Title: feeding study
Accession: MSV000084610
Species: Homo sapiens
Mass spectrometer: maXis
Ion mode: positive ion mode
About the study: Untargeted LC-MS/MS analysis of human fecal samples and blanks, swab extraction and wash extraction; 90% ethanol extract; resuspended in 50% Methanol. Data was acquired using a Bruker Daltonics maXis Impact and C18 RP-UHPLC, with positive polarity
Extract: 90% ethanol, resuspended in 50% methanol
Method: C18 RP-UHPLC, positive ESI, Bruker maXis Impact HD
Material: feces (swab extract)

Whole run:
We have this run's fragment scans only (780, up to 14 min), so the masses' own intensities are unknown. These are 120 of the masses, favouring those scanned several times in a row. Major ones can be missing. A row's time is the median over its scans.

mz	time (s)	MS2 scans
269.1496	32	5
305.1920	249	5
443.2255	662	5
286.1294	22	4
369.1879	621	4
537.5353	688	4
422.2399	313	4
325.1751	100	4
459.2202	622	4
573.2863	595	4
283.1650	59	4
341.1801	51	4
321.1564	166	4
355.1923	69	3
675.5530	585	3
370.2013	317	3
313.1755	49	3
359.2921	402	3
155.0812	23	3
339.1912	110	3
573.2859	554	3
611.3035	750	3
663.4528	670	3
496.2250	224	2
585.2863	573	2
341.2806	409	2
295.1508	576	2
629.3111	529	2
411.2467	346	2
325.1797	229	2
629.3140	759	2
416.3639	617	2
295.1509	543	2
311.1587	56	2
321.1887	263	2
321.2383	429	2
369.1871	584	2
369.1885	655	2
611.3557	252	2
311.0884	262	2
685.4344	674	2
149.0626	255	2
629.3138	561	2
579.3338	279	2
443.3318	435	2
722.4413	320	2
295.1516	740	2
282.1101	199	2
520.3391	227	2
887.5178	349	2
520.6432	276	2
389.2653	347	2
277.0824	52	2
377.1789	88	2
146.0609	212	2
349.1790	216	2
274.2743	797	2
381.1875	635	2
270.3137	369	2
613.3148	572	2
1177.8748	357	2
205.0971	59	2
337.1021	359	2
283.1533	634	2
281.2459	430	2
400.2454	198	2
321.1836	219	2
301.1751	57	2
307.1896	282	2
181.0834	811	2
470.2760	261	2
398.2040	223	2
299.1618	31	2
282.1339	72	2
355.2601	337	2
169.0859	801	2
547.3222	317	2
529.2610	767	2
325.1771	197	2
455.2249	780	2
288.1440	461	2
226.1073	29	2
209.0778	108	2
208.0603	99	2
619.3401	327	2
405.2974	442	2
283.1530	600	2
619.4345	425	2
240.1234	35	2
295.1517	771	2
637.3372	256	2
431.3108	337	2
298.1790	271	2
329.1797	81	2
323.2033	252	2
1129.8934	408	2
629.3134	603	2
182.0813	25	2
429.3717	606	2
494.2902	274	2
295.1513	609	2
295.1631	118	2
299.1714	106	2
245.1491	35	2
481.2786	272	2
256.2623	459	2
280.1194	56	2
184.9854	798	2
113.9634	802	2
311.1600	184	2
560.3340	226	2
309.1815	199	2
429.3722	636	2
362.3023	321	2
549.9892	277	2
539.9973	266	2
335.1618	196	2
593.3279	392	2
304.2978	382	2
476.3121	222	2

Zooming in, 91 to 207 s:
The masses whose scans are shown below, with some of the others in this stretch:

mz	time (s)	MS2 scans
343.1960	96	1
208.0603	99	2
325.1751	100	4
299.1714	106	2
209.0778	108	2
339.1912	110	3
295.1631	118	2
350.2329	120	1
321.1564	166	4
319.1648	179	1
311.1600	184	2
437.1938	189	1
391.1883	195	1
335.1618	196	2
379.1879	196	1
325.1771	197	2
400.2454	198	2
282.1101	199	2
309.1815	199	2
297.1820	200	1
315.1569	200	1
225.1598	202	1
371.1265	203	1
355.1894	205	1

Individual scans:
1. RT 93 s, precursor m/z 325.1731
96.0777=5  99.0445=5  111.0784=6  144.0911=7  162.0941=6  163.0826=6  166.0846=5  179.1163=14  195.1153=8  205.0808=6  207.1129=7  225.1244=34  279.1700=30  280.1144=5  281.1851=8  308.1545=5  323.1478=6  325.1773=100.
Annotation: Candidate ion formulas, none certain: C16H25N2O5+, score 0.57. If right, neutral C16H24N2O5, [M+H]+. If C16H25N2O5+: assigned product ions: 281.1851 C15H25N2O3+, 280.1144 C14H18NO5+, 279.1700 C15H23N2O3+, 207.1129 C11H15N2O2+, 205.0808 C7H13N2O5+, 195.1153 C15H15+, 179.1163 C10H15N2O+, 166.0846 C9H12NO2+, 111.0784 C7H11O+, 99.0445 C5H7O2+. Precursor loses CO2 to 281.1851, C2H7N to 280.1144, CH2O2 to 279.1700, C6H10O4 to 179.1163.

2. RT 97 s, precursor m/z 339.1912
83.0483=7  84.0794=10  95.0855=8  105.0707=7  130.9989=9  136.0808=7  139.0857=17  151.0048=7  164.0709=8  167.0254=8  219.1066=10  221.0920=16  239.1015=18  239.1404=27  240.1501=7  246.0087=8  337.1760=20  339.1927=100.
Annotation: Low-mass fragments fit 95.0855 C7H11+, 84.0794 C5H10N+.

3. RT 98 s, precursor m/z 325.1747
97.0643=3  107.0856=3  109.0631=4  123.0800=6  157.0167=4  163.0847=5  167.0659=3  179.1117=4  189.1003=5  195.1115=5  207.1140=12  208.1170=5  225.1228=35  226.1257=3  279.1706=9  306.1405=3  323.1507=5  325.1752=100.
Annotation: Candidate ion formulas, none certain: C13H29N2O5S+, score 0.13. Precursor loses CH2O2 to 279.1706. Low-mass fragments fit 107.0856 C8H11+.

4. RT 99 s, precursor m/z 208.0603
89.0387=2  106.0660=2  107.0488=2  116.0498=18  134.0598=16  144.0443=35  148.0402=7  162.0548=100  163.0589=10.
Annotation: Likely formula C10H9NO4 ([M+H]+, ion C10H10NO4+). Likely class: Indoles and derivatives. This scan alone may not settle the call.
Peaks: 116.0498 = C8H6N+ (loss of C2H4O4); 134.0598 = C8H8NO+ (loss of C2H2O3); 144.0443 = C9H6NO+ (loss of CH2O2 + H2O); 162.0548 = C9H8NO2+ (loss of CH2O2)
Structure candidates for C10H9NO4 [M+H]+, most likely first: 2-(7-hydroxy-2-oxo-1,3-dihydroindol-3-yl)acetic acid, O=C(O)CC1C(=O)Nc2c(O)cccc21 12%; 2-(6-hydroxy-2-oxo-1,3-dihydroindol-3-yl)acetic acid, O=C(O)CC1C(=O)Nc2cc(O)ccc21 4%; 2-(5-hydroxy-2-oxo-1,3-dihydroindol-3-yl)acetic acid, O=C(O)CC1C(=O)Nc2ccc(O)cc21 (in silico) 3%; something else 81%

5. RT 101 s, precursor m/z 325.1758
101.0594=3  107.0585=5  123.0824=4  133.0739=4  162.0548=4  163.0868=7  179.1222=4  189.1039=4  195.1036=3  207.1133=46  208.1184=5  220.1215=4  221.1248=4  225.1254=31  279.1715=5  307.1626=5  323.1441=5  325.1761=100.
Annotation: Precursor loses H2O to 307.1626, CH2O2 to 279.1715.

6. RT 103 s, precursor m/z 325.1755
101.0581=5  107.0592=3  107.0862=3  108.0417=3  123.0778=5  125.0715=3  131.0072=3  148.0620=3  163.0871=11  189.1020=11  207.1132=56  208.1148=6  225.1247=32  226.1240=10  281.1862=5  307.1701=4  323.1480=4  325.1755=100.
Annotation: Low-mass fragments fit 125.0715 C6H9N2O+, 107.0862 C8H11+.

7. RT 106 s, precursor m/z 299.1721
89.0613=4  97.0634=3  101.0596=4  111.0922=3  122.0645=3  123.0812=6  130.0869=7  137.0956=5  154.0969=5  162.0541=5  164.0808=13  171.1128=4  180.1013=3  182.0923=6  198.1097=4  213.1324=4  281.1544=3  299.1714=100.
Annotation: Low-mass fragments fit 130.0869 C6H12NO2+, 111.0922 C6H11N2+.

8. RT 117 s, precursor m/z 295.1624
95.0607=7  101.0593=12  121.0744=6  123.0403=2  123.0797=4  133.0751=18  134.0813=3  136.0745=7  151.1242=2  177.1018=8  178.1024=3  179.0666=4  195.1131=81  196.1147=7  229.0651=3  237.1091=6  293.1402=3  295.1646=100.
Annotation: Best ion formula, uncertain: C15H23N2O4+.
Peaks: 95.0607 = C5H7N2+; 101.0593 = C5H9O2+; 121.0744 = C7H9N2+; 133.0751 = C8H9N2+; 136.0745 = C8H10NO+; 177.1018 = C10H13N2O+; 195.1131 = C10H15N2O2+; 237.1091 = C13H17O4+ (loss of C2H6N2); 295.1646 = C15H23N2O4+ precursor

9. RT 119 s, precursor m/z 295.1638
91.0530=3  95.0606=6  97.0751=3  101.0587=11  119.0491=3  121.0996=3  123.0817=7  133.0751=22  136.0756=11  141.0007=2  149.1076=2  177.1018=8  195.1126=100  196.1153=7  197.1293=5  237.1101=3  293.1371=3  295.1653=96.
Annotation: Best ion formula, uncertain: C15H23N2O4+.
Peaks: 95.0606 = C5H7N2+; 101.0587 = C5H9O2+; 133.0751 = C8H9N2+; 136.0756 = C8H10NO+; 177.1018 = C10H13N2O+; 195.1126 = C10H15N2O2+; 295.1653 = C15H23N2O4+ precursor

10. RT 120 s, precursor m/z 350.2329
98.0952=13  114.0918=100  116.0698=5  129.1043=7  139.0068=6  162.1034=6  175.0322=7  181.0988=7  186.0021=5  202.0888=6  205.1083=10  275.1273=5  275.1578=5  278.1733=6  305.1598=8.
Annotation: Candidate ion formulas, none certain: C20H32NO4+, score 0.12. Low-mass fragments fit 116.0698 C5H10NO2+, 98.0952 C6H12N+.

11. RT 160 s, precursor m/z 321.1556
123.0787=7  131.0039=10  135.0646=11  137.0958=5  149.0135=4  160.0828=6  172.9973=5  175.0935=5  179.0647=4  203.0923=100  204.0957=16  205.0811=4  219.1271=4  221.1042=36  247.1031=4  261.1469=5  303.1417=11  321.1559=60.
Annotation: Best ion formula, uncertain: C15H21N4O4+.
Peaks: 137.0958 = C9H13O+; 203.0923 = C10H11N4O+; 247.1031 = C13H15N2O3+ (loss of C2H6N2O); 303.1417 = C15H19N4O3+ (loss of H2O); 321.1559 = C15H21N4O4+ precursor

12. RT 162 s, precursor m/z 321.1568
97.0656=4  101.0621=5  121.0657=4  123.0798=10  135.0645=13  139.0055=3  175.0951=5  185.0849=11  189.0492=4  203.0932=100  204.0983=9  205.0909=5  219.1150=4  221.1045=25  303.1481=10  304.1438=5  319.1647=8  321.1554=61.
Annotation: Best ion formula, uncertain: C15H21N4O4+. This scan alone may not settle the call.
Peaks: 121.0657 = C8H9O+; 205.0909 = C6H13N4O4+; 321.1554 = C15H21N4O4+ precursor

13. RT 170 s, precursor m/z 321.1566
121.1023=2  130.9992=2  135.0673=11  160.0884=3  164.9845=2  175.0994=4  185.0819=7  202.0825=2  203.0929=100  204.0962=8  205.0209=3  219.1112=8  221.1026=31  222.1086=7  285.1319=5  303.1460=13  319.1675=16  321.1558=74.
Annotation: Best ion formula, uncertain: C15H21N4O4+. This scan alone may not settle the call.
Peaks: 185.0819 = C10H9N4+; 219.1112 = C12H15N2O2+; 221.1026 = C10H13N4O2+; 285.1319 = C15H17N4O2+ (loss of 2 H2O); 303.1460 = C15H19N4O3+ (loss of H2O); 321.1558 = C15H21N4O4+ precursor

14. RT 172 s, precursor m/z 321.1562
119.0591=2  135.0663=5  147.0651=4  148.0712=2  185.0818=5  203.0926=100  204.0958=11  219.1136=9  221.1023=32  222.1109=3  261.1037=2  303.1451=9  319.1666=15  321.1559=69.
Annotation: Best ion formula, uncertain: C15H21N4O4+. This scan alone may not settle the call.
Peaks: 135.0663 = C6H7N4+; 185.0818 = C10H9N4+; 219.1136 = C12H15N2O2+; 221.1023 = C10H13N4O2+; 303.1451 = C15H19N4O3+ (loss of H2O); 321.1559 = C15H21N4O4+ precursor

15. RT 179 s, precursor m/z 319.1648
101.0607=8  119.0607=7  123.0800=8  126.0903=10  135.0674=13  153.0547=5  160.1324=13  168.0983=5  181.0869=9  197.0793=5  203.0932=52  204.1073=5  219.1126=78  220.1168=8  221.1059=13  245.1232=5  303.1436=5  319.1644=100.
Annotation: Candidate ion formulas, none certain: C17H23N2O4+, score 0.14. Low-mass fragments fit 101.0607 C5H9O2+.

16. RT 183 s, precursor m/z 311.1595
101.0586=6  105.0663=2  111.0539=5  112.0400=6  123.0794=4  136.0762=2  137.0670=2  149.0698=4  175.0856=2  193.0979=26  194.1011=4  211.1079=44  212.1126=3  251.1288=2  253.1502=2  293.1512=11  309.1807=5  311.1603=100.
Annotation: Candidate ion formulas, none certain: C15H23N2O5+, score 0.31. Precursor loses H2O to 293.1512. Low-mass fragments fit 112.0400 C5H6NO2+.

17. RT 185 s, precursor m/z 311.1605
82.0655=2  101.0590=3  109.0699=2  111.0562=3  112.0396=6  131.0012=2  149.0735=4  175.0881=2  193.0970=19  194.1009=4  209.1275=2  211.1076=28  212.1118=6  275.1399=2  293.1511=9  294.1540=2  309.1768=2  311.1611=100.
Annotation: Precursor loses H2O to 293.1511. Low-mass fragments fit 112.0396 C5H6NO2+, 111.0562 C5H7N2O+, 82.0655 C5H8N+.

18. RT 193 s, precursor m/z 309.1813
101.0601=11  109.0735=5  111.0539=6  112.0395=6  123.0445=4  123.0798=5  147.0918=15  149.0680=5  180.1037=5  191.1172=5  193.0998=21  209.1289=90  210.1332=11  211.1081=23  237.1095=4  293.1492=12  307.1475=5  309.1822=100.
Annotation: Best ion formula, uncertain: C16H25N2O4+. The call may need more than this one scan.
Peaks: 101.0601 = C5H9O2+; 109.0735 = C6H9N2+; 111.0539 = C5H7N2O+; 112.0395 = C5H6NO2+; 147.0918 = C9H11N2+; 191.1172 = C11H15N2O+; 193.0998 = C15H13+; 209.1289 = C11H17N2O2+; 237.1095 = C13H17O4+ (loss of C3H8N2); 293.1492 = C15H21N2O4+ (loss of CH4); 309.1822 = C16H25N2O4+ precursor

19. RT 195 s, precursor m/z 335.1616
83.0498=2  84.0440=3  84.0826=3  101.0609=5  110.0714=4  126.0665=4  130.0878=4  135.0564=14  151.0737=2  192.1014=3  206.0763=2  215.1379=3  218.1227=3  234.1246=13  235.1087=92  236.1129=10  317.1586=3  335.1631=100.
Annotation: Candidate ion formulas, none certain: C14H27N2O5S+, score 0.20.

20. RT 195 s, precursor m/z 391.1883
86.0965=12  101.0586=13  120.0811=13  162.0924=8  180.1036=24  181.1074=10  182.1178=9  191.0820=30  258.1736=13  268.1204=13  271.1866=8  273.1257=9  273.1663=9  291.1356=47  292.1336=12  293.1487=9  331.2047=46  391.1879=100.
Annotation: Candidate ion formulas, none certain: C17H31N2O6S+, score 0.12. Low-mass fragments fit 86.0965 C5H12N+.

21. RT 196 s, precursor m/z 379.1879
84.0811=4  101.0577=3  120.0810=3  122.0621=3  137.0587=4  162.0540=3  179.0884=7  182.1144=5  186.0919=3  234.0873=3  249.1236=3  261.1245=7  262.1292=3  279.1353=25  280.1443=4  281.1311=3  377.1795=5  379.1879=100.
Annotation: Candidate ion formulas, none certain: C16H31N2O6S+, score 0.12. Low-mass fragments fit 84.0811 C5H10N+.

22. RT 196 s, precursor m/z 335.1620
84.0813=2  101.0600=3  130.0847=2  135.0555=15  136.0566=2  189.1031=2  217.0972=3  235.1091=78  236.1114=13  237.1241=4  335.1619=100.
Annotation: Candidate ion formulas, none certain: C14H27N2O5S+, score 0.27.

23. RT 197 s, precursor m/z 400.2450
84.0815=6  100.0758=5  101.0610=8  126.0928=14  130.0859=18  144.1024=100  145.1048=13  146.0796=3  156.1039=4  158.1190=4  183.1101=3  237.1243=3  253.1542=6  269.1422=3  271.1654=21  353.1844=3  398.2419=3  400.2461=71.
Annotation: Best ion formula, uncertain: C24H34NO4+. The call may need more than this one scan.
Peaks: 84.0815 = C5H10N+; 100.0758 = C5H10NO+; 130.0859 = C6H12NO2+; 144.1024 = C7H14NO2+; 253.1542 = C18H21O+; 271.1654 = C18H23O2+
Structure candidates for C24H35NO5 [M+H-H2O]+, most likely first: CC(C=CC1CC(C)=CC(=O)O1)=CCC1OC(C)C(NC(=O)C=CC(C)O)CC1C (in silico) 7%; CC(C=C=C1CC2(CCO1)CO2)=CCC1OC(C)C(NC(=O)C=CC(C)O)CC1C 4%; something else 89%

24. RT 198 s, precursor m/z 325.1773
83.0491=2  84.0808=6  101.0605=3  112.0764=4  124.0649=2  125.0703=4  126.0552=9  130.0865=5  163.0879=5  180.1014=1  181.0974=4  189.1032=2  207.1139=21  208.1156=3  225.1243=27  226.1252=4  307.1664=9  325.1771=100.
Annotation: Candidate ion formulas, none certain: C13H29N2O5S+, score 0.22. Precursor loses H2O to 307.1664. Low-mass fragments fit 112.0764 C6H10NO+, 101.0605 C5H9O2+, 84.0808 C5H10N+.

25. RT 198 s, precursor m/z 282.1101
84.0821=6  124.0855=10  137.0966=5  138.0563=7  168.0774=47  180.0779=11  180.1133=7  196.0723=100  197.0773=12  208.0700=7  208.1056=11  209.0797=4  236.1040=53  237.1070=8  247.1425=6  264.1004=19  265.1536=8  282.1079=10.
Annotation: Composition C17H16NO3+; not identified further.
Peaks: 180.0779 = C13H10N+; 196.0723 = C13H10NO+ (loss of C4H6O2); 236.1040 = C16H14NO+ (loss of CH2O2); 264.1004 = C17H14NO2+ (loss of H2O); 282.1079 = C17H16NO3+ precursor

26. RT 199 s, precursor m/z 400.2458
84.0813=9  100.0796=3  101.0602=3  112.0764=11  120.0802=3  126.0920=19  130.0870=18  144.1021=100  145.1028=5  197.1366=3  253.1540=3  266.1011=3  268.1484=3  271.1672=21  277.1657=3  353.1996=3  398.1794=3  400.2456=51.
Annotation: Candidate ion formulas, none certain: C21H38NO4S+, score 0.15. Low-mass fragments fit 130.0870 C6H12NO2+, 126.0920 C7H12NO+, 112.0764 C6H10NO+, 84.0813 C5H10N+.

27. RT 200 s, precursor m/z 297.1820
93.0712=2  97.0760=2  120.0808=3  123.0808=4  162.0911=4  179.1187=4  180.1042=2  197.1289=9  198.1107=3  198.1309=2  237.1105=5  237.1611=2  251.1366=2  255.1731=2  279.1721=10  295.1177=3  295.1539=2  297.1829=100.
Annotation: Precursor loses H2O to 279.1721, C2H2O to 255.1731, C2H4O2 to 237.1611. Low-mass fragments fit 97.0760 C5H9N2+.

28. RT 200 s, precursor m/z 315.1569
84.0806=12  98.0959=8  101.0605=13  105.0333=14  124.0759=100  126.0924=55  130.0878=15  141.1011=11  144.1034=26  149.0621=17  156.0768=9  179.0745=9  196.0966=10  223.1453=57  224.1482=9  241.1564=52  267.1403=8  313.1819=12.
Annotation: Precursor loses C2H2O3 to 241.1564. Low-mass fragments fit 101.0605 C5H9O2+, 98.0959 C6H12N+, 84.0806 C5H10N+.

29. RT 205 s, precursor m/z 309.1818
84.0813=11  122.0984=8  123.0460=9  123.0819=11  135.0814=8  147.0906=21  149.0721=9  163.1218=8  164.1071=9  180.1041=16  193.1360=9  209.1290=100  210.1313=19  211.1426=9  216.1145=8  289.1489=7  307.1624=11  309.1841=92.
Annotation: Low-mass fragments fit 84.0813 C5H10N+.

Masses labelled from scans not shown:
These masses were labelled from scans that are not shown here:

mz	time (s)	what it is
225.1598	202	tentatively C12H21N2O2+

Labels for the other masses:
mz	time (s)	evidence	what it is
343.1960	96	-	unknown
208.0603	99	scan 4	probably C10H9NO4 [M+H]+
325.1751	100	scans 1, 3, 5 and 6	unknown
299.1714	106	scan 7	unknown
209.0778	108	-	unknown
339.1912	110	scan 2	unknown
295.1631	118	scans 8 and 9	tentatively C15H23N2O4+
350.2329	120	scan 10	unknown
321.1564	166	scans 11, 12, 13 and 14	tentatively C15H21N4O4+
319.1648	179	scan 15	unknown
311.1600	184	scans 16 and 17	unknown
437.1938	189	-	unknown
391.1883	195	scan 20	unknown
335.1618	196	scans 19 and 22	unknown
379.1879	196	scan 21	unknown
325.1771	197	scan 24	unknown
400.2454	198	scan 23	tentatively C24H34NO4+
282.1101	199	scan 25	C17H16NO3+
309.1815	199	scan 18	tentatively C16H25N2O4+
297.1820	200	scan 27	unknown
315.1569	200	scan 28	unknown
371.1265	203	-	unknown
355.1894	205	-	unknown